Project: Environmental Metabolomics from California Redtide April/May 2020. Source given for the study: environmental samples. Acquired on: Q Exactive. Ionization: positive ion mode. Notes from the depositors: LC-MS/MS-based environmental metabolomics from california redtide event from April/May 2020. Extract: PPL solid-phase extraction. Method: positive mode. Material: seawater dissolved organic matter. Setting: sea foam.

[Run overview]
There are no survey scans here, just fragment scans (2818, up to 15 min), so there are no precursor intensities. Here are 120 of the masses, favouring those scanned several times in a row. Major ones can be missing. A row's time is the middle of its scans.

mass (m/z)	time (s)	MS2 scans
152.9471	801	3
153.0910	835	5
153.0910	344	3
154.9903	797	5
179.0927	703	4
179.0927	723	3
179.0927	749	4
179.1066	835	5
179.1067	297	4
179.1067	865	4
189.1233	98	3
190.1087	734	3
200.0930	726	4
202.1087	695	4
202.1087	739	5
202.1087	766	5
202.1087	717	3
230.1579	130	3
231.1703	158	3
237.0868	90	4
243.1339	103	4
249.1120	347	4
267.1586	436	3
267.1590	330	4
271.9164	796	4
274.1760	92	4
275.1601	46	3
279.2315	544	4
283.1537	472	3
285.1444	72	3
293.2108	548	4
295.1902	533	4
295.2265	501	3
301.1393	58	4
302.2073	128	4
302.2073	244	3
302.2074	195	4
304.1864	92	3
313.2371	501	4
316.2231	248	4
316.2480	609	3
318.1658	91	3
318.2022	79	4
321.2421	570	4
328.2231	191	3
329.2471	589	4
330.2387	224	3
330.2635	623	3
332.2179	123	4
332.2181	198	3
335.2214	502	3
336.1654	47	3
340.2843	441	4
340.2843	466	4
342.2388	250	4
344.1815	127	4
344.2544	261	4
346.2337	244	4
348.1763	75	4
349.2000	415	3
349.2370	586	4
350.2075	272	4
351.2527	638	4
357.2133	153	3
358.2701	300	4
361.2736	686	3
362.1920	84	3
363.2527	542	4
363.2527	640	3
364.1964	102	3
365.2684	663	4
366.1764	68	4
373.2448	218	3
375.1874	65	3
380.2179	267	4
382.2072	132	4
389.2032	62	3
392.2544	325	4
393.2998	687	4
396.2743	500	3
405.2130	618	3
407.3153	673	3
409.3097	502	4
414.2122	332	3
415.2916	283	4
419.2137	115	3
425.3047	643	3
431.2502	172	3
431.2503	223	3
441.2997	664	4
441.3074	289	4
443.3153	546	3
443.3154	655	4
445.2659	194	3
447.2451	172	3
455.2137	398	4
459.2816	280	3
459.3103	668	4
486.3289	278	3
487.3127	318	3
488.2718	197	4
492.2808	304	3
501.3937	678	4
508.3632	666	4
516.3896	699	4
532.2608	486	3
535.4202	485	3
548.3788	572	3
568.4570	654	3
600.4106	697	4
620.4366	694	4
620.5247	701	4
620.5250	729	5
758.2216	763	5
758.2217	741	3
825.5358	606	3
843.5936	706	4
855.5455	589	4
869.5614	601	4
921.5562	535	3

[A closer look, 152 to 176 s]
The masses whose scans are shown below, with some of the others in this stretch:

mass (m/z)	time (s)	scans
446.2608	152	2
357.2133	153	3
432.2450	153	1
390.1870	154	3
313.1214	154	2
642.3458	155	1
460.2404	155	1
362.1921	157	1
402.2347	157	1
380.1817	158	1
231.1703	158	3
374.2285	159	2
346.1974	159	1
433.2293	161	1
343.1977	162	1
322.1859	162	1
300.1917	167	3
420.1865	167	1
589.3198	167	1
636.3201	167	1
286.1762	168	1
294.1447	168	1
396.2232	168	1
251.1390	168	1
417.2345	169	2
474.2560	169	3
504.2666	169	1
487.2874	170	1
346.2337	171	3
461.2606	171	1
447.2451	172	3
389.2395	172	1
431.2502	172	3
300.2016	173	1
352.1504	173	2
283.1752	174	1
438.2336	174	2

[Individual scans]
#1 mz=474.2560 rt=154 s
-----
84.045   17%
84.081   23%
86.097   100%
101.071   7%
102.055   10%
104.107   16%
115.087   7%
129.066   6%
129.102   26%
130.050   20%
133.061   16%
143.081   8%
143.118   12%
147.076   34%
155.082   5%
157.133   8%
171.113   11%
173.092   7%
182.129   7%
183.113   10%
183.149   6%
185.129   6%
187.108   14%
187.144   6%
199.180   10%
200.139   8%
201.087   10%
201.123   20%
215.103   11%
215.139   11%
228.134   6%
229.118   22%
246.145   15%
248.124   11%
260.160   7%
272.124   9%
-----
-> Ion formula probably C20H36N5O8+.
Peak formulas, by exact mass: 84.045 C4H6NO+; 84.081 C5H10N+; 86.097 C5H12N+; 101.071 C4H9N2O+; 102.055 C4H8NO2+; 104.107 C5H14NO+; 115.087 C5H11N2O+; 129.066 C5H9N2O2+; 129.102 C6H13N2O+; 130.050 C5H8NO3+; 133.061 C4H9N2O3+; 143.081 C6H11N2O2+; 143.118 C7H15N2O+; 147.076 C5H11N2O3+; 155.082 C7H11N2O2+; 157.133 C8H17N2O+; 171.113 C8H15N2O2+; 173.092 C7H13N2O3+; 182.129 C9H16N3O+; 183.113 C9H15N2O2+; 183.149 C10H19N2O+; 185.129 C9H17N2O2+; 187.108 C8H15N2O3+; 187.144 C9H19N2O2+; 199.180 C11H23N2O+; 200.139 C9H18N3O2+; 201.087 C8H13N2O4+; 201.123 C9H17N2O3+; 215.103 C9H15N2O4+; 215.139 C10H19N2O3+; 228.134 C10H18N3O3+; 229.118 C10H17N2O4+; 246.145 C10H20N3O4+; 248.124 C9H18N3O5+; 260.160 C11H22N3O4+; 272.124 C11H18N3O5+

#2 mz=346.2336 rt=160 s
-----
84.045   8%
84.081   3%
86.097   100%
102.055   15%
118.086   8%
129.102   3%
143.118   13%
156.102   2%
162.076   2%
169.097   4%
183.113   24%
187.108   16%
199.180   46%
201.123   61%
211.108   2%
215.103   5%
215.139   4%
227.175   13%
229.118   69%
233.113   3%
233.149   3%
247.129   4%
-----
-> C16H32N3O5+; most likely C16H31N3O5 as [M+H]+. No structure assigned.
Peak formulas, by exact mass: 84.045 C4H6NO+; 86.097 C5H12N+; 102.055 C4H8NO2+; 118.086 C5H12NO2+; 143.118 C7H15N2O+; 183.113 C9H15N2O2+; 187.108 C8H15N2O3+; 199.180 C11H23N2O+; 201.123 C9H17N2O3+; 215.103 C9H15N2O4+; 227.175 C12H23N2O2+; 229.118 C10H17N2O4+

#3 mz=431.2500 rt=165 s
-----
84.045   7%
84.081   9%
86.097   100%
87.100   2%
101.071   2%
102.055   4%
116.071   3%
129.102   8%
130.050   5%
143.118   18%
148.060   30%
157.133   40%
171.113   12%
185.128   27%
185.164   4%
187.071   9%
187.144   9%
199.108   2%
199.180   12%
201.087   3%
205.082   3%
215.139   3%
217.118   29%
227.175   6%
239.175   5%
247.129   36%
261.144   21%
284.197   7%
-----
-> C19H35N4O7+; most likely C19H34N4O7 as [M+H]+. No structure assigned. Class: Polypeptides.
Peak formulas, by exact mass: 84.045 C4H6NO+; 84.081 C5H10N+; 86.097 C5H12N+; 129.102 C6H13N2O+; 130.050 C5H8NO3+; 143.118 C7H15N2O+; 148.060 C5H10NO4+; 157.133 C8H17N2O+; 171.113 C8H15N2O2+; 185.128 C9H17N2O2+; 185.164 C10H21N2O+; 187.071 C7H11N2O4+; 187.144 C9H19N2O2+; 199.180 C11H23N2O+; 217.118 C9H17N2O4+; 227.175 C12H23N2O2+; 239.175 C13H23N2O2+; 247.129 C10H19N2O5+; 261.144 C11H21N2O5+; 284.197 C14H26N3O3+

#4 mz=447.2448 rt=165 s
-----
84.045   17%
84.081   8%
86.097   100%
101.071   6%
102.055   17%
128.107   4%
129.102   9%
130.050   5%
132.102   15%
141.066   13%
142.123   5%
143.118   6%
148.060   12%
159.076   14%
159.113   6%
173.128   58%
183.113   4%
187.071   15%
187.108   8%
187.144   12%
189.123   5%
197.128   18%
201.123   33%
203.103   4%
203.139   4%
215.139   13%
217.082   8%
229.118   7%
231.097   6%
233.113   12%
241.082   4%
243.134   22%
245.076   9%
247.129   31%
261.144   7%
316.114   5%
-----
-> C19H35N4O8+; most likely C19H34N4O8 as [M+H]+. No structure assigned.
Peak formulas, by exact mass: 84.045 C4H6NO+; 84.081 C5H10N+; 86.097 C5H12N+; 101.071 C4H9N2O+; 102.055 C4H8NO2+; 129.102 C6H13N2O+; 130.050 C5H8NO3+; 132.102 C6H14NO2+; 141.066 C6H9N2O2+; 142.123 C8H16NO+; 143.118 C7H15N2O+; 148.060 C5H10NO4+; 159.076 C6H11N2O3+; 159.113 C7H15N2O2+; 173.128 C8H17N2O2+; 183.113 C9H15N2O2+; 187.071 C7H11N2O4+; 187.108 C8H15N2O3+; 187.144 C9H19N2O2+; 189.123 C8H17N2O3+; 197.128 C10H17N2O2+; 201.123 C9H17N2O3+; 215.139 C10H19N2O3+; 217.082 C8H13N2O5+; 229.118 C10H17N2O4+; 231.097 C9H15N2O5+; 233.113 C9H17N2O5+; 243.134 C11H19N2O4+; 245.076 C9H13N2O6+; 247.129 C10H19N2O5+; 261.144 C11H21N2O5+; 316.114 C12H18N3O7+

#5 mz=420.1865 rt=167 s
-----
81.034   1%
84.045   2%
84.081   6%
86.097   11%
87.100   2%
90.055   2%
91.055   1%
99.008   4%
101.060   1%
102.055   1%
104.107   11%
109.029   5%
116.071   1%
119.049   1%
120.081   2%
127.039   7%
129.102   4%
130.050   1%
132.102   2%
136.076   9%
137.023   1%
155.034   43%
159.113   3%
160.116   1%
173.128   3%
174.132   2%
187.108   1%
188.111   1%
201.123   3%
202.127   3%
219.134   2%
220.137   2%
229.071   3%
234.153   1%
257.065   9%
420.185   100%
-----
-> Fragments with one fitting formula: 173.128 C8H17N2O2+, 159.113 C7H15N2O2+, 136.076 C8H10NO+, 132.102 C6H14NO2+, 129.102 C6H13N2O+, 127.039 C6H7O3+, 109.029 C6H5O2+, 104.107 C5H14NO+, 99.008 C4H3O3+, 90.055 C3H8NO2+, 86.097 C5H12N+, 84.081 C5H10N+.

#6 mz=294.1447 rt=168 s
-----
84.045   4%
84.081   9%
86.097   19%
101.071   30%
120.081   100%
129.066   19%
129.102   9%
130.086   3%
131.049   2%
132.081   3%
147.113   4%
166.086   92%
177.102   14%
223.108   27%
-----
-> [M+H]+ of C14H19N3O4; probably Ala-Gly-Phe, CC(N)C(=O)NCC(=O)NC(Cc1ccccc1)C(=O)O or a near isomer. Class: Polypeptides.
Peak formulas, by exact mass: 84.081 C5H10N+; 86.097 C5H12N+; 101.071 C4H9N2O+; 120.081 C8H10N+; 129.066 C5H9N2O2+; 129.102 C6H13N2O+; 166.086 C9H12NO2+; 177.102 C10H13N2O+; 223.108 C11H15N2O3+ (C3H5NO lost)

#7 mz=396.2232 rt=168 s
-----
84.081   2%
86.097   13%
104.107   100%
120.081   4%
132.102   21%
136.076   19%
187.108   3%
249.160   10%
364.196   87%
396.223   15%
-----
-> Fragments with one fitting formula: 136.076 C8H10NO+, 132.102 C6H14NO2+, 104.107 C5H14NO+, 86.097 C5H12N+. Ranked ion formulas (unconfirmed): C17H34NO9+ 0.51.

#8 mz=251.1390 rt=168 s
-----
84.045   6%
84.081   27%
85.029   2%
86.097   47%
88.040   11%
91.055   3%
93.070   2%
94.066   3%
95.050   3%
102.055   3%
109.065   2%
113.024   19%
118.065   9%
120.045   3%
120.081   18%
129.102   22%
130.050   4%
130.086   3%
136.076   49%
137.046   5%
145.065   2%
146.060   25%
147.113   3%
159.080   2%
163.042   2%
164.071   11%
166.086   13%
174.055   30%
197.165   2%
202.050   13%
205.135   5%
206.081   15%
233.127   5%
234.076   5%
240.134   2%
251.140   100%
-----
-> Ion formula C13H19N2O3+; adduct and structure open.
Peak formulas, by exact mass: 84.045 C4H6NO+; 84.081 C5H10N+; 86.097 C5H12N+; 88.040 C3H6NO2+; 91.055 C7H7+; 93.070 C7H9+; 94.066 C6H8N+; 95.050 C6H7O+; 102.055 C4H8NO2+; 113.024 C5H5O3+; 118.065 C8H8N+; 120.045 C7H6NO+; 120.081 C8H10N+; 129.102 C6H13N2O+; 130.050 C5H8NO3+; 130.086 C6H12NO2+; 136.076 C8H10NO+; 146.060 C9H8NO+; 147.113 C6H15N2O2+; 164.071 C9H10NO2+ (C4H9NO lost); 166.086 C9H12NO2+ (C4H7NO lost); 174.055 C10H8NO2+; 205.135 C12H17N2O+ (CH2O2 lost); 206.081 C11H12NO3+ (C2H7N lost); 251.140 precursor

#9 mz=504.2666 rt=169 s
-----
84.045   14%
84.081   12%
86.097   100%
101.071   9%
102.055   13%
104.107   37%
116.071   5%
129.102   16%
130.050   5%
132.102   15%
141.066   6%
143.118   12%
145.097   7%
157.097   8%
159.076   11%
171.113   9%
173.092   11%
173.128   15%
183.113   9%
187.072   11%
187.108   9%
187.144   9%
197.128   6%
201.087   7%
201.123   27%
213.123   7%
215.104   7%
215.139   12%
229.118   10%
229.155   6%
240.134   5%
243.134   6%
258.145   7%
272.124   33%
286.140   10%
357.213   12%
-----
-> C21H38N5O9+; most likely C21H37N5O9 as [M+H]+. No structure assigned. This scan alone may not settle the call.
Peak formulas, by exact mass: 84.045 C4H6NO+; 84.081 C5H10N+; 86.097 C5H12N+; 101.071 C4H9N2O+; 102.055 C4H8NO2+; 104.107 C5H14NO+; 116.071 C5H10NO2+; 129.102 C6H13N2O+; 130.050 C5H8NO3+; 132.102 C6H14NO2+; 141.066 C6H9N2O2+; 143.118 C7H15N2O+; 157.097 C7H13N2O2+; 159.076 C6H11N2O3+; 171.113 C8H15N2O2+; 173.092 C7H13N2O3+; 173.128 C8H17N2O2+; 183.113 C9H15N2O2+; 187.072 C7H11N2O4+; 187.108 C8H15N2O3+; 187.144 C9H19N2O2+; 197.128 C10H17N2O2+; 201.087 C8H13N2O4+; 201.123 C9H17N2O3+; 213.123 C10H17N2O3+; 215.104 C9H15N2O4+; 215.139 C10H19N2O3+; 229.118 C10H17N2O4+; 229.155 C11H21N2O3+; 240.134 C11H18N3O3+; 243.134 C11H19N2O4+; 258.145 C11H20N3O4+; 272.124 C11H18N3O5+; 286.140 C12H20N3O5+

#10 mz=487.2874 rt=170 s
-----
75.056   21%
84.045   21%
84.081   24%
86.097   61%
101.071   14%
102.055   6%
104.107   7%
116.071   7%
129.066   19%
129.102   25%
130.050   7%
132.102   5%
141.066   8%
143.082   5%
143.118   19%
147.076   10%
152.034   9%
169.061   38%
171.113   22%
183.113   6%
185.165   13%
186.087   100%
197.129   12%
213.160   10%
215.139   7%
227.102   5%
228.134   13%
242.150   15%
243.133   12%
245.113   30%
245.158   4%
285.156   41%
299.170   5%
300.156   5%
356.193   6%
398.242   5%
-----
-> C21H39N6O7+; most likely C21H38N6O7 as [M+H]+. No structure assigned. Class: Carboxylic acids and derivatives.
Peak formulas, by exact mass: 75.056 C2H7N2O+; 84.045 C4H6NO+; 84.081 C5H10N+; 86.097 C5H12N+; 101.071 C4H9N2O+; 102.055 C4H8NO2+; 104.107 C5H14NO+; 116.071 C5H10NO2+; 129.066 C5H9N2O2+; 129.102 C6H13N2O+; 130.050 C5H8NO3+; 132.102 C6H14NO2+; 141.066 C6H9N2O2+; 143.082 C6H11N2O2+; 143.118 C7H15N2O+; 147.076 C5H11N2O3+; 152.034 C7H6NO3+; 169.061 C7H9N2O3+; 171.113 C8H15N2O2+; 183.113 C9H15N2O2+; 185.165 C10H21N2O+; 186.087 C7H12N3O3+; 197.129 C10H17N2O2+; 213.160 C11H21N2O2+; 215.139 C10H19N2O3+; 227.102 C10H15N2O4+; 228.134 C10H18N3O3+; 242.150 C11H20N3O3+; 243.133 C9H17N5O3+•; 245.113 C10H17N2O5+; 285.156 C12H21N4O4+; 300.156 C13H22N3O5+; 356.193 C15H26N5O5+

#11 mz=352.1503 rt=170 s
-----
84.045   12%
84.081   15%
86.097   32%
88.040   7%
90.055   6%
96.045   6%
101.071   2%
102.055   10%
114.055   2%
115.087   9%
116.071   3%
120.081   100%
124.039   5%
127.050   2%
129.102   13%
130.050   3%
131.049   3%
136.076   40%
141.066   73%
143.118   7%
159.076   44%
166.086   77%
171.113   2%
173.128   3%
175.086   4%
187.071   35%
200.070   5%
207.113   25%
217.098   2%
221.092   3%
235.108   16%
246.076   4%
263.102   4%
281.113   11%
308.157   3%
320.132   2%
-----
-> Tentatively Ala-Asp-Phe, CC(N)C(=O)NC(CC(=O)O)C(=O)NC(Cc1ccccc1)C(=O)O or a related isomer (C16H21N3O6, [M+H]+).
Peak formulas, by exact mass: 84.045 C4H6NO+; 84.081 C5H10N+; 86.097 C5H12N+; 88.040 C3H6NO2+; 90.055 C3H8NO2+; 96.045 C5H6NO+; 102.055 C4H8NO2+; 115.087 C5H11N2O+; 120.081 C8H10N+; 124.039 C6H6NO2+; 129.102 C6H13N2O+; 136.076 C8H10NO+; 141.066 C6H9N2O2+; 143.118 C7H15N2O+; 159.076 C6H11N2O3+; 166.086 C9H12NO2+; 187.071 C7H11N2O4+; 200.070 C12H10NO2+; 207.113 C11H15N2O2+; 235.108 C12H15N2O3+; 263.102 C13H15N2O4+ (C3H7NO2 lost); 281.113 C13H17N2O5+ (C3H5NO lost)

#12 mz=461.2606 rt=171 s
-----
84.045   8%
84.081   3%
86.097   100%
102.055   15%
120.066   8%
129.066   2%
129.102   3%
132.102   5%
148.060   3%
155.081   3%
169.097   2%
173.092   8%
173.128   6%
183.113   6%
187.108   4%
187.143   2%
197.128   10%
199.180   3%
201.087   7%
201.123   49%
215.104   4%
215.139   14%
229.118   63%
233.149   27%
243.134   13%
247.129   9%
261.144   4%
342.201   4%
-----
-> C20H37N4O8+; most likely C20H36N4O8 as [M+H]+. No structure assigned.
Peak formulas, by exact mass: 84.045 C4H6NO+; 86.097 C5H12N+; 102.055 C4H8NO2+; 120.066 C4H10NO3+; 132.102 C6H14NO2+; 173.092 C7H13N2O3+; 173.128 C8H17N2O2+; 183.113 C9H15N2O2+; 197.128 C10H17N2O2+; 201.087 C8H13N2O4+; 201.123 C9H17N2O3+; 215.139 C10H19N2O3+; 229.118 C10H17N2O4+; 233.149 C10H21N2O4+; 243.134 C11H19N2O4+; 247.129 C10H19N2O5+

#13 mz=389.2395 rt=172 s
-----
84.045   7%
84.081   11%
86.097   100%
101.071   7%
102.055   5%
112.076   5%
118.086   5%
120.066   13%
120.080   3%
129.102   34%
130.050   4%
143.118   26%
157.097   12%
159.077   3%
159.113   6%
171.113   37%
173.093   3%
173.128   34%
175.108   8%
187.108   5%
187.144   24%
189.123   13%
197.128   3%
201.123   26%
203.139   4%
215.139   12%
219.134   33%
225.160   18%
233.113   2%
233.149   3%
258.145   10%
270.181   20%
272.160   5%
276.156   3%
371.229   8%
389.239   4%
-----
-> C17H33N4O6+; most likely C17H32N4O6 as [M+H]+. No structure assigned.
Peak formulas, by exact mass: 84.045 C4H6NO+; 84.081 C5H10N+; 86.097 C5H12N+; 101.071 C4H9N2O+; 102.055 C4H8NO2+; 112.076 C6H10NO+; 118.086 C5H12NO2+; 120.066 C4H10NO3+; 129.102 C6H13N2O+; 143.118 C7H15N2O+; 157.097 C7H13N2O2+; 159.113 C7H15N2O2+; 171.113 C8H15N2O2+; 173.128 C8H17N2O2+; 175.108 C7H15N2O3+; 187.108 C8H15N2O3+; 187.144 C9H19N2O2+; 189.123 C8H17N2O3+; 201.123 C9H17N2O3+; 215.139 C10H19N2O3+; 219.134 C9H19N2O4+; 225.160 C12H21N2O2+; 258.145 C11H20N3O4+; 270.181 C13H24N3O3+; 272.160 C12H22N3O4+; 371.229 C17H31N4O5+ (H2O lost); 389.239 precursor

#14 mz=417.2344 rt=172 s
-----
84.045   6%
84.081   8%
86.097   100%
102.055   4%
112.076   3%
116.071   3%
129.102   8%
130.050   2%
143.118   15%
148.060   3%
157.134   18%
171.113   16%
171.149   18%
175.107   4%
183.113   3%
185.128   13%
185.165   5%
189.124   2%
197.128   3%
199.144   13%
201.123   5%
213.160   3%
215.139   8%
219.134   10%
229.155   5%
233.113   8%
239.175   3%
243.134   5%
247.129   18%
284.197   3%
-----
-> C18H33N4O7+; most likely C18H32N4O7 as [M+H]+. No structure assigned.
Peak formulas, by exact mass: 84.045 C4H6NO+; 84.081 C5H10N+; 86.097 C5H12N+; 129.102 C6H13N2O+; 143.118 C7H15N2O+; 157.134 C8H17N2O+; 171.113 C8H15N2O2+; 171.149 C9H19N2O+; 175.107 C7H15N2O3+; 185.128 C9H17N2O2+; 185.165 C10H21N2O+; 199.144 C10H19N2O2+; 201.123 C9H17N2O3+; 215.139 C10H19N2O3+; 219.134 C9H19N2O4+; 229.155 C11H21N2O3+; 233.113 C9H17N2O5+; 243.134 C11H19N2O4+; 247.129 C10H19N2O5+

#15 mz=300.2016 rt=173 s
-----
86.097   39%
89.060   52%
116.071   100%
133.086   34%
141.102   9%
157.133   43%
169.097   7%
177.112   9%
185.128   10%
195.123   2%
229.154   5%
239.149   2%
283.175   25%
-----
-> Ion formula C12H30NO7+; adduct and structure open.
Peak formulas, by exact mass: 89.060 C4H9O2+; 283.175 C12H27O7+ (NH3 lost)

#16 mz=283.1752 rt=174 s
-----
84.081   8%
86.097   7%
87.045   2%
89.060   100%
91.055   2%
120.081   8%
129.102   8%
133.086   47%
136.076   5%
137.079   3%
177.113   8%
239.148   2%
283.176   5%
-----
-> [M+H]+ of C12H26O7. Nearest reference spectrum Hexaethylene glycol, C(COCCO)OCCOCCOCCOCCO; the fit is partial, so an isomer is as likely.
Peak formulas, by exact mass: 87.045 C4H7O2+; 89.060 C4H9O2+; 177.113 C8H17O4+; 239.148 C10H23O6+ (C2H4O lost); 283.176 precursor

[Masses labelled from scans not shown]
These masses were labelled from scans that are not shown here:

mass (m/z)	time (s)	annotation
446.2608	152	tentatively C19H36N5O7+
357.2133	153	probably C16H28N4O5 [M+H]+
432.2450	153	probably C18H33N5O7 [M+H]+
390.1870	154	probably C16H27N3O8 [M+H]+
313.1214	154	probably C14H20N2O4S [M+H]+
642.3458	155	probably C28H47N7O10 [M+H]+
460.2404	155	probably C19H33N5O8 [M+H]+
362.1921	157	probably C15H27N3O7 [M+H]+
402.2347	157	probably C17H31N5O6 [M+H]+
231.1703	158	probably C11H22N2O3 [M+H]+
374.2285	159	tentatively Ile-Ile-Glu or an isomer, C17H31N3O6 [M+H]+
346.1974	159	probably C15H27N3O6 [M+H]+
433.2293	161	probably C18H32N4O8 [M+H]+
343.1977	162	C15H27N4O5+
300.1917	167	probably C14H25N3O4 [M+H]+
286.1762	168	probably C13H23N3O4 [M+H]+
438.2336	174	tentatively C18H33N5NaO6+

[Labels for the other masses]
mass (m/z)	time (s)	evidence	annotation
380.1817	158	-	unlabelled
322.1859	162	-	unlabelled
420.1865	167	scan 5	unlabelled
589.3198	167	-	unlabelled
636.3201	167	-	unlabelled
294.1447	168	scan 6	likely Ala-Gly-Phe or an isomer, C14H19N3O4 [M+H]+
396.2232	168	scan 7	unlabelled
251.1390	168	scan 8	C13H19N2O3+
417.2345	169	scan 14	probably C18H32N4O7 [M+H]+
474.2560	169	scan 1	tentatively C20H36N5O8+
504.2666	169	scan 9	probably C21H37N5O9 [M+H]+
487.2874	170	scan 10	probably C21H38N6O7 [M+H]+
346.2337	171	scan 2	probably C16H31N3O5 [M+H]+
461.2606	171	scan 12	probably C20H36N4O8 [M+H]+
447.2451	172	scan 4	probably C19H34N4O8 [M+H]+
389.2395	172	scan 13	probably C17H32N4O6 [M+H]+
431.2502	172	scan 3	probably C19H34N4O7 [M+H]+
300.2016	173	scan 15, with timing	probably [M+NH4]+ of the molecule that gives 283.1752 (tentatively Hexaethylene glycol or an isomer), usually a lab contaminant
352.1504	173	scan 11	tentatively Ala-Asp-Phe or an isomer, C16H21N3O6 [M+H]+
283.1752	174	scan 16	tentatively Hexaethylene glycol or an isomer, C12H26O7 [M+H]+, usually a lab contaminant

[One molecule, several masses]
- At 174 s, 2 masses probably come from one molecule, tentatively Hexaethylene glycol or an isomer (C12H26O7), usually a lab contaminant: 283.1752 [M+H]+ and 300.2016 [M+NH4]+.